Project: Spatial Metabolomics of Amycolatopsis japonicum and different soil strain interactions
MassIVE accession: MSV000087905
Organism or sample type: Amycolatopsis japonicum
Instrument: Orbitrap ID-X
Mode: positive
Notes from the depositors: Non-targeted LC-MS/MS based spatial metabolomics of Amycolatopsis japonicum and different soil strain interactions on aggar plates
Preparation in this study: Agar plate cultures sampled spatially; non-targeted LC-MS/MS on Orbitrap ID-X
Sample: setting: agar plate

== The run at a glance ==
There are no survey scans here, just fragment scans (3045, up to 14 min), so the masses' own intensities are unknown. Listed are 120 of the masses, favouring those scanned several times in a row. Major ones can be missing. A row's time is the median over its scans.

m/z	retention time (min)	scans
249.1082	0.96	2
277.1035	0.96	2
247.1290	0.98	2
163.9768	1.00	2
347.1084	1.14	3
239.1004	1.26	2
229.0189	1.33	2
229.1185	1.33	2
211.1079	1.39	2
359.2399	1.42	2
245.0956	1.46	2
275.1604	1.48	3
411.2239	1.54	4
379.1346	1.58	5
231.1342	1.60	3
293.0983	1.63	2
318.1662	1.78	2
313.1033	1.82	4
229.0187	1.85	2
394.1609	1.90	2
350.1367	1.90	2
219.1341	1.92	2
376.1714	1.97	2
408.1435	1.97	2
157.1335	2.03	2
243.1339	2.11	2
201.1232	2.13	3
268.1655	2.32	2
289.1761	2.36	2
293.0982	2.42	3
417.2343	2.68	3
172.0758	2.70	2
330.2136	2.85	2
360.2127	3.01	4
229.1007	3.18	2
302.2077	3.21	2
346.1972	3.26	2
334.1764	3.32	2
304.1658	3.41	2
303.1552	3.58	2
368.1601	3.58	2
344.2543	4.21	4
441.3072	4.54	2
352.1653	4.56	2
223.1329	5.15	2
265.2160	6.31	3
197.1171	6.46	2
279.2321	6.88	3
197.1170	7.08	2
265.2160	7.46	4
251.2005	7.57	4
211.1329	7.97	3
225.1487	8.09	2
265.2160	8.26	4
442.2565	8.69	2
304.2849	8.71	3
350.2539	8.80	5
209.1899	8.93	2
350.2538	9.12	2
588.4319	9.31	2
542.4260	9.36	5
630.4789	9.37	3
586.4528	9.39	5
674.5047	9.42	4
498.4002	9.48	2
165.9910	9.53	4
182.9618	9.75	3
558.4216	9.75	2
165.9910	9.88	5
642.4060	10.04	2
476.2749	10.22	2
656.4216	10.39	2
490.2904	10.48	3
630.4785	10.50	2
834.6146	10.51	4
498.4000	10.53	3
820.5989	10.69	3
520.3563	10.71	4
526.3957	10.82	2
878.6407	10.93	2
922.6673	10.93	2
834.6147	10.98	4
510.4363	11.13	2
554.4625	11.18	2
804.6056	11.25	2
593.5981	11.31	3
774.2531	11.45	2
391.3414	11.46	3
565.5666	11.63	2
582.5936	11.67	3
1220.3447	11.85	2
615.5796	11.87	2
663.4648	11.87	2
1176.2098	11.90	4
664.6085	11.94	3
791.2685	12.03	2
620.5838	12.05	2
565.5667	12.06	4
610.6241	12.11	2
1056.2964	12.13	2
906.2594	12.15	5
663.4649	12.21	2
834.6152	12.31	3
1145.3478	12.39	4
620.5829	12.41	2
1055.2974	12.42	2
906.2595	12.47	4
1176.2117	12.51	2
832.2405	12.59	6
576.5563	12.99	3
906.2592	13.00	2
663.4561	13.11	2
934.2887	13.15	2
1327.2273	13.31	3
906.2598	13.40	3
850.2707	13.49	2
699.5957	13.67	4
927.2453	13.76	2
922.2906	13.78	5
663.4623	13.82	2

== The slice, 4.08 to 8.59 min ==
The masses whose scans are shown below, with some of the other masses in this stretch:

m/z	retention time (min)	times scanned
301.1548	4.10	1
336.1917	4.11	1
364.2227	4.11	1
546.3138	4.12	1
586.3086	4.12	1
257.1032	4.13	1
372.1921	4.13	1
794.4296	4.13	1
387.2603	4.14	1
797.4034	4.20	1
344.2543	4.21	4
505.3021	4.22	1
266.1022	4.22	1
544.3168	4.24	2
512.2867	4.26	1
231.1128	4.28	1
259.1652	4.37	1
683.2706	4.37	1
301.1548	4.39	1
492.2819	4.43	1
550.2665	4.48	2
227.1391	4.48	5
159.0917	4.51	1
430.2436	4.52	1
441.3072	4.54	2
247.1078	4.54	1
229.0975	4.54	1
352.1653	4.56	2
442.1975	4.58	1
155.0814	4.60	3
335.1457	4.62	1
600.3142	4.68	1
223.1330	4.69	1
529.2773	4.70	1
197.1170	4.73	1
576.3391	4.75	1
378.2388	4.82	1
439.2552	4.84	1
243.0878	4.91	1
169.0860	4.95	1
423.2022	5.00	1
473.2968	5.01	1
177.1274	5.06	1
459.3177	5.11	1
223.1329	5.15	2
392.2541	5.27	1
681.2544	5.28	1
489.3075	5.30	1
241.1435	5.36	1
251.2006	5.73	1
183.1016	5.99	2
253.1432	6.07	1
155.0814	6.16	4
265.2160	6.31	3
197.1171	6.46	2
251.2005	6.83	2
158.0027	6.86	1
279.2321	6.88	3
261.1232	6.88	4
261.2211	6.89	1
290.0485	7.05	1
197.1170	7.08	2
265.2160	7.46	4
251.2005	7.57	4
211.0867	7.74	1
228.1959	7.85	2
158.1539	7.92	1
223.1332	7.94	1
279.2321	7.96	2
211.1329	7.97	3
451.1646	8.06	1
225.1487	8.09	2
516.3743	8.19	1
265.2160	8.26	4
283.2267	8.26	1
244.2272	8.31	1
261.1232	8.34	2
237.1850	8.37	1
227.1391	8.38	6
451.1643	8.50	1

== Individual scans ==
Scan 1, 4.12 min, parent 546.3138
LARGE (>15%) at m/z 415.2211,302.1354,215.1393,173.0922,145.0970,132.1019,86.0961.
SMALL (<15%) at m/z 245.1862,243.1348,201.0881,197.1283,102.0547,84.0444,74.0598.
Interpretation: Ion C25H46N5O6S+, likely [M+H]+ of C25H45N5O6S; structure open. The selected precursor is its M+2 isotope peak. (p = 0.74)

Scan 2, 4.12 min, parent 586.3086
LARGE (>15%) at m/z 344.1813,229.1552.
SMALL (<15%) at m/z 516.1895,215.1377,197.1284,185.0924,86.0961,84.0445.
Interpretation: Ion C26H44N5O10+, likely [M+H]+ of C26H43N5O10; structure open.

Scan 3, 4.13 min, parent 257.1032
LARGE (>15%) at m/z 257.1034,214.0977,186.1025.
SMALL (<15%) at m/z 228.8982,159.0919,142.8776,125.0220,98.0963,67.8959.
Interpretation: Likely Lumiflavin, Cc1cc2nc3c(O)nc(=O)nc-3n(C)c2cc1C (C13H12N4O2, [M+H]+). (p = 0.80). Likely class: Pteridines and derivatives.
Chance of each structure for C13H12N4O2 [M+H]+: Lumiflavin, Cc1cc2nc3c(O)nc(=O)nc-3n(C)c2cc1C (0.80); other (0.20)
Fragment ions: m/z 257.1034 C13H13N4O2+ (precursor); m/z 214.0977 C12H12N3O+; m/z 186.1025 C11H12N3+; m/z 159.0919 C10H11N2+

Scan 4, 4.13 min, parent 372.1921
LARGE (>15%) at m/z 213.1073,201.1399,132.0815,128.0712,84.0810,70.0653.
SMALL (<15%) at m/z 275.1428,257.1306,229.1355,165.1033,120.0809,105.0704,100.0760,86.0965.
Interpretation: Ion C20H26N3O4+, likely [M+H]+ of C20H25N3O4; structure open. (p = 0.91). Likely class: Carboxylic acids and derivatives. A better scan would help confirm this.
Fragment ions: m/z 132.0815 C9H10N+; m/z 128.0712 C6H10NO2+; m/z 105.0704 C8H9+; m/z 86.0965 C5H12N+; m/z 84.0810 C5H10N+; m/z 70.0653 C4H8N+

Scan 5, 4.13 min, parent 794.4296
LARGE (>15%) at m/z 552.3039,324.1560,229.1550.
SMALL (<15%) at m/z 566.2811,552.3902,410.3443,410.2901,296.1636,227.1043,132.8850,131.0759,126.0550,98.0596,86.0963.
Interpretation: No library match. Formula: undetermined. Fragments with one fitting formula: 126.0550 C6H8NO2+, 86.0963 C5H12N+.

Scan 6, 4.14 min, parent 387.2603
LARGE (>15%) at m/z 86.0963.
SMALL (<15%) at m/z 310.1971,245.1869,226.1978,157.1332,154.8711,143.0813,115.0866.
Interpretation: Ion formula probably C18H35N4O5+. A better scan would help confirm this. (p = 0.74).
Chance of each structure for C18H34N4O5 [M+H]+: CCC(C)C(N)C(=O)NC(C)C(=O)NC(C)C(=O)NC(C(=O)O)C(C)CC (0.13); CCC(C)C(NC(=O)C(NC(=O)C(C)NC(=O)C(C)N)C(C)CC)C(=O)O (0.05); other (0.82)
Fragment ions: m/z 143.0813 C6H11N2O2+; m/z 115.0866 C5H11N2O+; m/z 86.0963 C5H12N+

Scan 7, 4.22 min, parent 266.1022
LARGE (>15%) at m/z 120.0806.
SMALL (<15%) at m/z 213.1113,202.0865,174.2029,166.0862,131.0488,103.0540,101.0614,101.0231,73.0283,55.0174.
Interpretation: Likely N-succinyl-phenylalanine, O=C(O)CCC(=O)NC(Cc1ccccc1)C(=O)O (C13H15NO5, [M+H]+). (p = 0.72). Likely class: Carboxylic acids and derivatives.
Chance of each structure for C13H15NO5 [M+H]+: N-succinyl-phenylalanine, O=C(O)CCC(=O)NC(Cc1ccccc1)C(=O)O (0.72); other (0.28)
Fragment ions: m/z 202.0865 C12H12NO2+; m/z 166.0862 C9H12NO2+ (piece *NC(Cc1ccccc1)C(=O)O); m/z 120.0806 C8H10N+ phenylalanine immonium; m/z 103.0540 C8H7+; m/z 101.0231 C4H5O3+ (piece *C(=O)CCC(=O)O); m/z 73.0283 C3H5O2+

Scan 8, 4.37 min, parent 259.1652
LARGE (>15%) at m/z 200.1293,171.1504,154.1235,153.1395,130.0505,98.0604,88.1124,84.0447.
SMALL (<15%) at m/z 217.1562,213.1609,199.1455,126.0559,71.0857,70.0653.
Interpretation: Ion formula probably C12H23N2O4+. Another ion of the same compound would help confirm this. (p = 0.59).
Fragment ions: m/z 130.0505 C5H8NO3+; m/z 98.0604 C5H8NO+; m/z 88.1124 C5H14N+; m/z 84.0447 C4H6NO+; m/z 71.0857 C5H11+; m/z 70.0653 C4H8N+

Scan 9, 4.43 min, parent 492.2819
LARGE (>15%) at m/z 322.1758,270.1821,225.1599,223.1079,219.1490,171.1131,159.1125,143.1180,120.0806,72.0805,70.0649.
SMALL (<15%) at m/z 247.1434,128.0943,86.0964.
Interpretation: Ion formula probably C24H38N5O6+. (p = 0.51).
Fragment ions: m/z 322.1758 C16H24N3O4+; m/z 247.1434 C14H19N2O2+; m/z 225.1599 C12H21N2O2+; m/z 223.1079 C11H15N2O3+; m/z 219.1490 C13H19N2O+; m/z 171.1131 C8H15N2O2+; m/z 159.1125 C7H15N2O2+; m/z 143.1180 C7H15N2O+; m/z 120.0806 C8H10N+; m/z 86.0964 C5H12N+; m/z 72.0805 C4H10N+; m/z 70.0649 C4H8N+

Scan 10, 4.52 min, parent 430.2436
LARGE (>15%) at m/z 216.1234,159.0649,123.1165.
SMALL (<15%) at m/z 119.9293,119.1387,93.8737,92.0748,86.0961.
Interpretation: Likely COC(=O)CCC(=O)OCCN1C(C)(C)CC(OC(=O)CCC(=O)OC)CC1(C)C (C21H35NO8, [M+H]+). (p = 0.74).
Chance of each structure for C21H35NO8 [M+H]+: COC(=O)CCC(=O)OCCN1C(C)(C)CC(OC(=O)CCC(=O)OC)CC1(C)C (0.74); other (0.26)
Fragment ions: m/z 216.1234 C10H18NO4+; m/z 159.0649 C7H11O4+ (piece *CCOC(=O)CCC(=O)OC); m/z 123.1165 C9H15+; m/z 86.0961 C5H12N+

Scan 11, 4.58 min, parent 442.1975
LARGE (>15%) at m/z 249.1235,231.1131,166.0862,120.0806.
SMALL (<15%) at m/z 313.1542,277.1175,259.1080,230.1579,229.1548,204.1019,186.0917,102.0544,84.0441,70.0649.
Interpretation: Likely Glu-Phe-Phe, NC(CCC(=O)O)C(=O)NC(Cc1ccccc1)C(=O)NC(Cc1ccccc1)C(=O)O or a close isomer (C23H27N3O6, [M+H]+). (p = 0.74). Likely class: Polypeptides.
Fragment ions: m/z 249.1235 C13H17N2O3+; m/z 231.1131 C13H15N2O2+; m/z 229.1548 C11H21N2O3+; m/z 204.1019 C12H14NO2+; m/z 186.0917 C12H12NO+; m/z 166.0862 C9H12NO2+; m/z 120.0806 C8H10N+; m/z 102.0544 C4H8NO2+; m/z 84.0441 C4H6NO+; m/z 70.0649 C4H8N+

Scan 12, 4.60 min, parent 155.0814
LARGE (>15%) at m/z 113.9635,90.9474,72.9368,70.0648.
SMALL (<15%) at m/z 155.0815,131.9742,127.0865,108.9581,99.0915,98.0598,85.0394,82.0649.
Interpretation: Ion formula probably C7H11N2O2+. Much of the strong signal is not assigned to this ion.

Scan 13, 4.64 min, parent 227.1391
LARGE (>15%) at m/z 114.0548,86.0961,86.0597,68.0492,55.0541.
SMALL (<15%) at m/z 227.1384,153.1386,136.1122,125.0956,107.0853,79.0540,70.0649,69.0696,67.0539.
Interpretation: [M+H]+ of C11H18N2O3; a weak lead is cyclo(L-Leu-L-4-Hyp), CC(C)CC1NC(=O)C2CC(O)CN2C1=O or something close to it. (p = 0.69). Likely class: Carboxylic acids and derivatives.
Chance of each structure for C11H18N2O3 [M+H]+: cyclo(L-Leu-L-4-Hyp), CC(C)CC1NC(=O)C2CC(O)CN2C1=O (0.41); CC(C)CC1NC(=O)C2C(O)CCN2C1=O (0.26); CCC(C)C1NC(=O)C2C(O)CCN2C1=O (0.05); CCC(C)C1NC(=O)C2CCC(O)N2C1=O (0.04); CC(C)CC1N=C(O)C2CCC(O)N2C1=O (0.03); other (0.21)
Fragment ions: m/z 227.1384 C11H19N2O3+ (precursor); m/z 153.1386 C9H17N2+; m/z 136.1122 C9H14N+; m/z 125.0956 C8H13O+; m/z 114.0548 C5H8NO2+; m/z 107.0853 C8H11+; m/z 86.0961 C5H12N+; m/z 86.0597 C4H8NO+; m/z 79.0540 C6H7+; m/z 70.0649 C4H8N+; m/z 69.0696 C5H9+; m/z 68.0492 C4H6N+; m/z 67.0539 C5H7+; m/z 55.0541 C4H7+

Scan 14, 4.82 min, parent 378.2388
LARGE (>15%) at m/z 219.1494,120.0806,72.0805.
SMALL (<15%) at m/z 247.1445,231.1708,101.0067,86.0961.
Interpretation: [M+H]+ of C20H31N3O4; a weak lead is Phe-Leu-Val, CC(C)CC(NC(=O)C(N)Cc1ccccc1)C(=O)NC(C(=O)O)C(C)C or something close to it. (p = 0.53). Likely class: Polypeptides.
Fragment ions: m/z 231.1708 C11H23N2O3+; m/z 219.1494 C13H19N2O+; m/z 120.0806 C8H10N+; m/z 86.0961 C5H12N+; m/z 72.0805 C4H10N+

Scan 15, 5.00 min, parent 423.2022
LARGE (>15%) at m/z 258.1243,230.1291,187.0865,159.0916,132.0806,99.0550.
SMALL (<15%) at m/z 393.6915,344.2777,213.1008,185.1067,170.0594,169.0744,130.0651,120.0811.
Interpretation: [M+H]+ of C23H26N4O4; a weak lead is CC(N)C(=O)NC(Cc1c[nH]c2ccccc12)C(=O)NC(Cc1ccccc1)C(=O)O or something close to it. (p = 0.67). Likely class: Polypeptides.
Fragment ions: m/z 258.1243 C16H18O3+•; m/z 230.1291 C13H16N3O+; m/z 187.0865 C11H11N2O+; m/z 185.1067 C12H13N2+; m/z 170.0594 C11H8NO+; m/z 159.0916 C10H11N2+; m/z 132.0806 C9H10N+; m/z 130.0651 C9H8N+; m/z 120.0811 C8H10N+; m/z 99.0550 C4H7N2O+

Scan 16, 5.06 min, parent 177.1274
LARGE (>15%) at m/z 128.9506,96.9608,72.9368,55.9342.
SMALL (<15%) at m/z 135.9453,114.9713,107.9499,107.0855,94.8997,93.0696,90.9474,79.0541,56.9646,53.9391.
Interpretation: Ion formula probably C12H17O+. Much of the strong signal is not assigned to this ion.

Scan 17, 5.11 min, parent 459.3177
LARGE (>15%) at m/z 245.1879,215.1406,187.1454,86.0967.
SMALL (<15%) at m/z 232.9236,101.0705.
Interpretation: Ion formula C22H43N4O6+; adduct and structure open. (p = 1.00).
Fragment ions: m/z 245.1879 C15H23N3+•; m/z 215.1406 C13H17N3+•; m/z 101.0705 C4H9N2O+; m/z 86.0967 C5H12N+

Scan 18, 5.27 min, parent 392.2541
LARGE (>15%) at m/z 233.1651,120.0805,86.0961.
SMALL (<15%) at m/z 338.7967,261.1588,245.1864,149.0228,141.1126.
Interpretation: [M+H]+ of C21H33N3O4; a weak lead is Phe-Leu-Ile, CCC(C)C(NC(=O)C(CC(C)C)NC(=O)C(N)Cc1ccccc1)C(=O)O or something close to it. (p = 0.52). Likely class: Polypeptides.
Fragment ions: m/z 261.1588 C15H21N2O2+; m/z 245.1864 C12H25N2O3+; m/z 233.1651 C14H21N2O+; m/z 149.0228 C8H5O3+; m/z 120.0805 C8H10N+; m/z 86.0961 C5H12N+

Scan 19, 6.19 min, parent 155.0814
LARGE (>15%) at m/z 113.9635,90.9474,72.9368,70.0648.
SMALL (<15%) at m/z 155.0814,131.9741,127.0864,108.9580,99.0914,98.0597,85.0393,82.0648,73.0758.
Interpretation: Ion formula probably C7H11N2O2+. Much of the strong signal is not assigned to this ion.

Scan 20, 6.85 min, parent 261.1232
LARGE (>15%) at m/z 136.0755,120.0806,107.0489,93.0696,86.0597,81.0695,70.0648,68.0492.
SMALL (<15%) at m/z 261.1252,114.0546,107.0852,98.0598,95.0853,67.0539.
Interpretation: Ion C14H17N2O3+, likely [M+H]+ of C14H16N2O3; structure open. (p = 0.90). Likely class: Carboxylic acids and derivatives.
Fragment ions: m/z 261.1252 C14H17N2O3+ (precursor); m/z 136.0755 C8H10NO+; m/z 120.0806 C8H10N+; m/z 114.0546 C5H8NO2+; m/z 107.0852 C8H11+; m/z 107.0489 C7H7O+; m/z 98.0598 C5H8NO+; m/z 95.0853 C7H11+; m/z 93.0696 C7H9+; m/z 86.0597 C4H8NO+; m/z 81.0695 C6H9+; m/z 70.0648 C4H8N+; m/z 68.0492 C4H6N+; m/z 67.0539 C5H7+

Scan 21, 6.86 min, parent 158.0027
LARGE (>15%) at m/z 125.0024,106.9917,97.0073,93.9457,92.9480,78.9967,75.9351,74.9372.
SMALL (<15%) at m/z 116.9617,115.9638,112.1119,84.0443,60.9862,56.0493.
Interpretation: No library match. Formula: undetermined.

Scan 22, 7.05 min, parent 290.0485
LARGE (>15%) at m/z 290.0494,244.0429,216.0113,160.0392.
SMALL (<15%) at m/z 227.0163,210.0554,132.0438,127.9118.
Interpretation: Ion C14H12NO4S+, likely [M+H]+ of C14H11NO4S; structure open. (p = 0.87).
Fragment ions: m/z 290.0494 C14H12NO4S+ (precursor); m/z 244.0429 C13H10NO2S+; m/z 227.0163 C13H7O2S+; m/z 216.0113 C11H6NO2S+; m/z 210.0554 C13H8NO2+; m/z 160.0392 C9H6NO2+; m/z 132.0438 C8H6NO+

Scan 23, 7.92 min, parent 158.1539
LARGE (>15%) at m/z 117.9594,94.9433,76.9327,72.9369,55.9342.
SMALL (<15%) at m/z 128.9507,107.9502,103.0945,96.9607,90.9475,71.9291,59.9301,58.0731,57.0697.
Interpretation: Likely inorganic or metal-containing ion. (p = 0.80)

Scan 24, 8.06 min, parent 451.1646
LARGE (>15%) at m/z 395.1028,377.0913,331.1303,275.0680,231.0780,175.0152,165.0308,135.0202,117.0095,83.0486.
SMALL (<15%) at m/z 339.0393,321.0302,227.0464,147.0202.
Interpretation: Ion formula probably C19H33O8P2+. (p = 0.61).
Fragment ions: m/z 377.0913 C15H23O7P2+; m/z 339.0393 C11H17O8P2+; m/z 231.0780 C10H16O4P+; m/z 227.0464 C10H12O4P+; m/z 175.0152 C6H8O4P+; m/z 165.0308 C5H10O4P+; m/z 147.0202 C5H8O3P+; m/z 135.0202 C4H8O3P+; m/z 83.0486 C5H7O+

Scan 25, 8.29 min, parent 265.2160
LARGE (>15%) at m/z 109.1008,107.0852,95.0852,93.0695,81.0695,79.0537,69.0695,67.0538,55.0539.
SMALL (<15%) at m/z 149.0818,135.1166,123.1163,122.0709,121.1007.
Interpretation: Ion formula C17H29O2+; adduct and structure open. (p = 1.00). Likely class: Fatty Acyls.
Fragment ions: m/z 135.1166 C10H15+; m/z 123.1163 C9H15+; m/z 121.1007 C9H13+; m/z 109.1008 C8H13+; m/z 107.0852 C8H11+; m/z 95.0852 C7H11+; m/z 93.0695 C7H9+; m/z 81.0695 C6H9+; m/z 79.0537 C6H7+; m/z 69.0695 C5H9+; m/z 67.0538 C5H7+; m/z 55.0539 C4H7+

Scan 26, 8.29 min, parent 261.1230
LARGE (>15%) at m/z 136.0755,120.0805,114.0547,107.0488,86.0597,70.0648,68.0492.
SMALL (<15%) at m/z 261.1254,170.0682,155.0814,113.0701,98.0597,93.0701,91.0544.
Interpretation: Ion C14H17N2O3+, likely [M+H]+ of C14H16N2O3; structure open. (p = 0.94). Likely class: Carboxylic acids and derivatives.
Fragment ions: m/z 261.1254 C14H17N2O3+ (precursor); m/z 155.0814 C7H11N2O2+; m/z 136.0755 C8H10NO+; m/z 120.0805 C8H10N+; m/z 114.0547 C5H8NO2+; m/z 107.0488 C7H7O+; m/z 98.0597 C5H8NO+; m/z 86.0597 C4H8NO+; m/z 70.0648 C4H8N+; m/z 68.0492 C4H6N+

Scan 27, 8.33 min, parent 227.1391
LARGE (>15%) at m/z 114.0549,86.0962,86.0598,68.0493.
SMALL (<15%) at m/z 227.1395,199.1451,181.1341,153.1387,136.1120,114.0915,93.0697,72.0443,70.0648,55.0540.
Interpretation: Tentative: cyclo(L-Leu-L-4-Hyp) (C11H18N2O3, [M+H]+), C1(=O)NC(CC(C)C)C(=O)N2CC(O)CC12, or a close isomer. Compound class: Organic acids and derivatives / Carboxylic acids and derivatives.
Fragment ions: m/z 227.1395 C11H19N2O3+ (precursor); m/z 181.1341 C10H17N2O+; m/z 153.1387 C9H17N2+; m/z 136.1120 C9H14N+; m/z 114.0915 C6H12NO+; m/z 114.0549 C5H8NO2+; m/z 86.0962 C5H12N+; m/z 86.0598 C4H8NO+; m/z 68.0493 C4H6N+

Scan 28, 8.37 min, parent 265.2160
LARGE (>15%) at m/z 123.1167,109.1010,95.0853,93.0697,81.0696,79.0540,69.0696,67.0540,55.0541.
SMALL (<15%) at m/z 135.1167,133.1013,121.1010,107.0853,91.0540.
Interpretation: Ion formula C17H29O2+; adduct and structure open. (p = 1.00). Likely class: Fatty Acyls.
Fragment ions: m/z 135.1167 C10H15+; m/z 133.1013 C10H13+; m/z 123.1167 C9H15+; m/z 121.1010 C9H13+; m/z 109.1010 C8H13+; m/z 107.0853 C8H11+; m/z 95.0853 C7H11+; m/z 93.0697 C7H9+; m/z 91.0540 C7H7+; m/z 81.0696 C6H9+; m/z 79.0540 C6H7+; m/z 69.0696 C5H9+; m/z 67.0540 C5H7+; m/z 55.0541 C4H7+

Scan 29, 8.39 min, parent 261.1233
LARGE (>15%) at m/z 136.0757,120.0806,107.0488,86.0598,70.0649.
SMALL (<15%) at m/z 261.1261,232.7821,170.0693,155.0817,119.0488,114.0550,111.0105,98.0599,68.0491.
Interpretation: Ion formula C14H17N2O3+; adduct and structure open. (p = 1.00). Likely class: Carboxylic acids and derivatives.
Fragment ions: m/z 155.0817 C7H11N2O2+; m/z 136.0757 C8H10NO+; m/z 120.0806 C8H10N+; m/z 114.0550 C5H8NO2+; m/z 107.0488 C7H7O+; m/z 98.0599 C5H8NO+; m/z 86.0598 C4H8NO+; m/z 70.0649 C4H8N+; m/z 68.0491 C4H6N+

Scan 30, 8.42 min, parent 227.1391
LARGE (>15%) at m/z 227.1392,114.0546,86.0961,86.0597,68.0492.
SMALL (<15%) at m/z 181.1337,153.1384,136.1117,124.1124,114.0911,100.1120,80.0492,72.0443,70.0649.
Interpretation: Tentative: cyclo(L-Leu-L-4-Hyp) (C11H18N2O3, [M+H]+), CC(C)CC1NC(=O)C2CC(O)CN2C1=O, or a close isomer. Belongs to Organic acids and derivatives > Carboxylic acids and derivatives.
Fragment ions: m/z 227.1392 C11H19N2O3+ (precursor); m/z 181.1337 C10H17N2O+; m/z 153.1384 C9H17N2+; m/z 136.1117 C9H14N+; m/z 124.1124 C8H14N+; m/z 114.0911 C6H12NO+; m/z 114.0546 C5H8NO2+; m/z 86.0961 C5H12N+; m/z 86.0597 C4H8NO+; m/z 80.0492 C5H6N+; m/z 72.0443 C3H6NO+; m/z 70.0649 C4H8N+; m/z 68.0492 C4H6N+

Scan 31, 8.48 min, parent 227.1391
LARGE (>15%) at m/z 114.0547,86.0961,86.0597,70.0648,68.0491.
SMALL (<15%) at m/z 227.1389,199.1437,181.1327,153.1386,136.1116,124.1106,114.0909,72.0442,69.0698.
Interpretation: [M+H]+, C11H18N2O3, CC(C)CC1NC(=O)C2CC(O)CN2C1=O, cyclo(L-Leu-L-4-Hyp) [level 2] Regioisomers cannot be ruled out by MS2. Compound class: Organic acids and derivatives > Carboxylic acids and derivatives.
Fragment ions: m/z 227.1389 C11H19N2O3+ (precursor); m/z 199.1437 C10H19N2O2+; m/z 181.1327 C10H17N2O+; m/z 153.1386 C9H17N2+; m/z 136.1116 C9H14N+; m/z 114.0909 C6H12NO+; m/z 114.0547 C5H8NO2+; m/z 86.0961 C5H12N+; m/z 86.0597 C4H8NO+; m/z 68.0491 C4H6N+

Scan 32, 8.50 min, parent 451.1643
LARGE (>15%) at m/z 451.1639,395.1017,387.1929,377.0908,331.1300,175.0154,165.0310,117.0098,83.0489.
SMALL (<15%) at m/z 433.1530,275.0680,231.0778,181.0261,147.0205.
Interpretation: Ion formula probably C19H33O8P2+. (p = 0.61).
Fragment ions: m/z 451.1639 C19H33O8P2+ (precursor); m/z 433.1530 C19H31O7P2+; m/z 395.1017 C15H25O8P2+; m/z 377.0908 C15H23O7P2+; m/z 231.0778 C10H16O4P+; m/z 181.0261 C5H10O5P+; m/z 175.0154 C6H8O4P+; m/z 165.0310 C5H10O4P+; m/z 147.0205 C5H8O3P+; m/z 83.0489 C5H7O+

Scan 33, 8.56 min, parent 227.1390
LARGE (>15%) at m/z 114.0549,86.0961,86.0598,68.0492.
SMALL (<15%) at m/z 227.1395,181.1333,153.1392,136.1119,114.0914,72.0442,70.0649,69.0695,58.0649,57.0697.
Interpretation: C11H18N2O3, [M+H]+: cyclo(L-Leu-L-4-Hyp) or an isomer (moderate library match). CC(C)CC1NC(=O)C2CC(O)CN2C1=O. Class: Carboxylic acids and derivatives.
Fragment ions: m/z 227.1395 C11H19N2O3+ (precursor); m/z 181.1333 C10H17N2O+; m/z 153.1392 C9H17N2+; m/z 136.1119 C9H14N+; m/z 114.0914 C6H12NO+; m/z 114.0549 C5H8NO2+; m/z 86.0961 C5H12N+; m/z 86.0598 C4H8NO+; m/z 72.0442 C3H6NO+; m/z 70.0649 C4H8N+; m/z 69.0695 C5H9+; m/z 68.0492 C4H6N+; m/z 58.0649 C3H8N+

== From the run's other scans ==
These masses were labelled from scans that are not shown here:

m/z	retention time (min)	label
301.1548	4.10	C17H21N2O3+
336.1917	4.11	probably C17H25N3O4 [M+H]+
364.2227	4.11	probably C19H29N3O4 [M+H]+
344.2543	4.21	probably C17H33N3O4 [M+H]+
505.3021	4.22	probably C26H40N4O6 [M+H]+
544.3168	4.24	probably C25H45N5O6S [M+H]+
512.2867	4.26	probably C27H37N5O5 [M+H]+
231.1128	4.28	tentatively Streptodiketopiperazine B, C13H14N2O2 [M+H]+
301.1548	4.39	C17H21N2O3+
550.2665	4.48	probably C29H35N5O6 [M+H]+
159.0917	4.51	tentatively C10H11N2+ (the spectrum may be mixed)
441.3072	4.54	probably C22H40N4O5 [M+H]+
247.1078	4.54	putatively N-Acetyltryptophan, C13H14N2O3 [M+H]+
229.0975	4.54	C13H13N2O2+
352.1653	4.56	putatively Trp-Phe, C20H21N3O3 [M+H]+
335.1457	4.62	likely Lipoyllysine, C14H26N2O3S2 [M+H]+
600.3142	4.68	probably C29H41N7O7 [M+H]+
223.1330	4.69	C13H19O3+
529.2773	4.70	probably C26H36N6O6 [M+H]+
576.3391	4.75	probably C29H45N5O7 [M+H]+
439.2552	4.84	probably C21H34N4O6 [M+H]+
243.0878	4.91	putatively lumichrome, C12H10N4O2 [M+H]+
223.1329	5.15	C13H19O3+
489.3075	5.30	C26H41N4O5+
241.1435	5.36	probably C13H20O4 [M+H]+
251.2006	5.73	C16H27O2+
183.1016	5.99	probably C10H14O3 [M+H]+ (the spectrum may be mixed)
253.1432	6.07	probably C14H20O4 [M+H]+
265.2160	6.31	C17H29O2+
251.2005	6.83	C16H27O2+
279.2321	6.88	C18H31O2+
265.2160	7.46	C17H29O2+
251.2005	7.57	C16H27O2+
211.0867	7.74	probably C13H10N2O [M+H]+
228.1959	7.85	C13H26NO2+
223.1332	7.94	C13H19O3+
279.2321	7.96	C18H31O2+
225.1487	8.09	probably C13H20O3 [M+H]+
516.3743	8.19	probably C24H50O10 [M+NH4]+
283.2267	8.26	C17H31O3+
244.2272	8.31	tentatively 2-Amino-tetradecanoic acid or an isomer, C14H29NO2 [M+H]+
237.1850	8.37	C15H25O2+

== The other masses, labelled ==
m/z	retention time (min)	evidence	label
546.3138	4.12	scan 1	perhaps an isotope peak of C25H46N5O6S+
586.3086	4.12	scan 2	probably C26H43N5O10 [M+H]+
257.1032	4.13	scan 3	likely Lumiflavin, C13H12N4O2 [M+H]+
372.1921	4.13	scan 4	probably C20H25N3O4 [M+H]+
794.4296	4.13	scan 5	unlabelled
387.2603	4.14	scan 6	tentatively C18H35N4O5+
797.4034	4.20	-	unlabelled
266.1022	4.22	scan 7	likely N-succinyl-phenylalanine, C13H15NO5 [M+H]+
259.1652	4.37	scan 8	tentatively C12H23N2O4+
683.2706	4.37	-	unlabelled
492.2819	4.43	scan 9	tentatively C24H38N5O6+
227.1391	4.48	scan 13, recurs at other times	tentatively cyclo(L-Leu-L-4-Hyp) or an isomer, C11H18N2O3 [M+H]+ (perhaps background, or a peak's tail)
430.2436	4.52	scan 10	likely COC(=O)CCC(=O)OCCN1C(C)(C)CC(OC(=O)CCC(=O)OC)CC1(C)C, C21H35NO8 [M+H]+, usually a lab contaminant
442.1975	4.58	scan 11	likely Glu-Phe-Phe or an isomer, C23H27N3O6 [M+H]+
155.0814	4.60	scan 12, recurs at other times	tentatively C7H11N2O2+ (the spectrum may be mixed) (perhaps background, or a peak's tail)
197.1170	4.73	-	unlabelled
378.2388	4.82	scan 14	tentatively Phe-Leu-Val or an isomer, C20H31N3O4 [M+H]+
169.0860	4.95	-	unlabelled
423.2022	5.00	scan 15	tentatively CC(N)C(=O)NC(Cc1c[nH]c2ccccc12)C(=O)NC(Cc1ccccc1)C(=O)O or an isomer, C23H26N4O4 [M+H]+
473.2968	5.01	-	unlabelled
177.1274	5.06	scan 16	tentatively C12H17O+ (the spectrum may be mixed)
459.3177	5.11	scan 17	C22H43N4O6+
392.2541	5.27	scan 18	tentatively Phe-Leu-Ile or an isomer, C21H33N3O4 [M+H]+
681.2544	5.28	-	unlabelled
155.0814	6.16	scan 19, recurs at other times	tentatively C7H11N2O2+ (the spectrum may be mixed) (perhaps background, or a peak's tail)
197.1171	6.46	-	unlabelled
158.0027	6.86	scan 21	unlabelled
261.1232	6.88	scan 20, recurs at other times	probably C14H16N2O3 [M+H]+ (perhaps background, or a peak's tail)
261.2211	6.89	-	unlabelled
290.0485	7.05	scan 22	probably C14H11NO4S [M+H]+
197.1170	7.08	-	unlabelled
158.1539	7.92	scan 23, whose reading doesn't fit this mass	unlabelled
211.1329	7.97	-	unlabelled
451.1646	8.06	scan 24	tentatively C19H33O8P2+
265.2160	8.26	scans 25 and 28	C17H29O2+
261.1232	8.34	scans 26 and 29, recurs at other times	probably C14H16N2O3 [M+H]+ (perhaps background, or a peak's tail)
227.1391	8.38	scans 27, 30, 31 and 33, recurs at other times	putatively cyclo(L-Leu-L-4-Hyp) or an isomer, C11H18N2O3 [M+H]+ (perhaps background, or a peak's tail)
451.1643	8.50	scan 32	tentatively C19H33O8P2+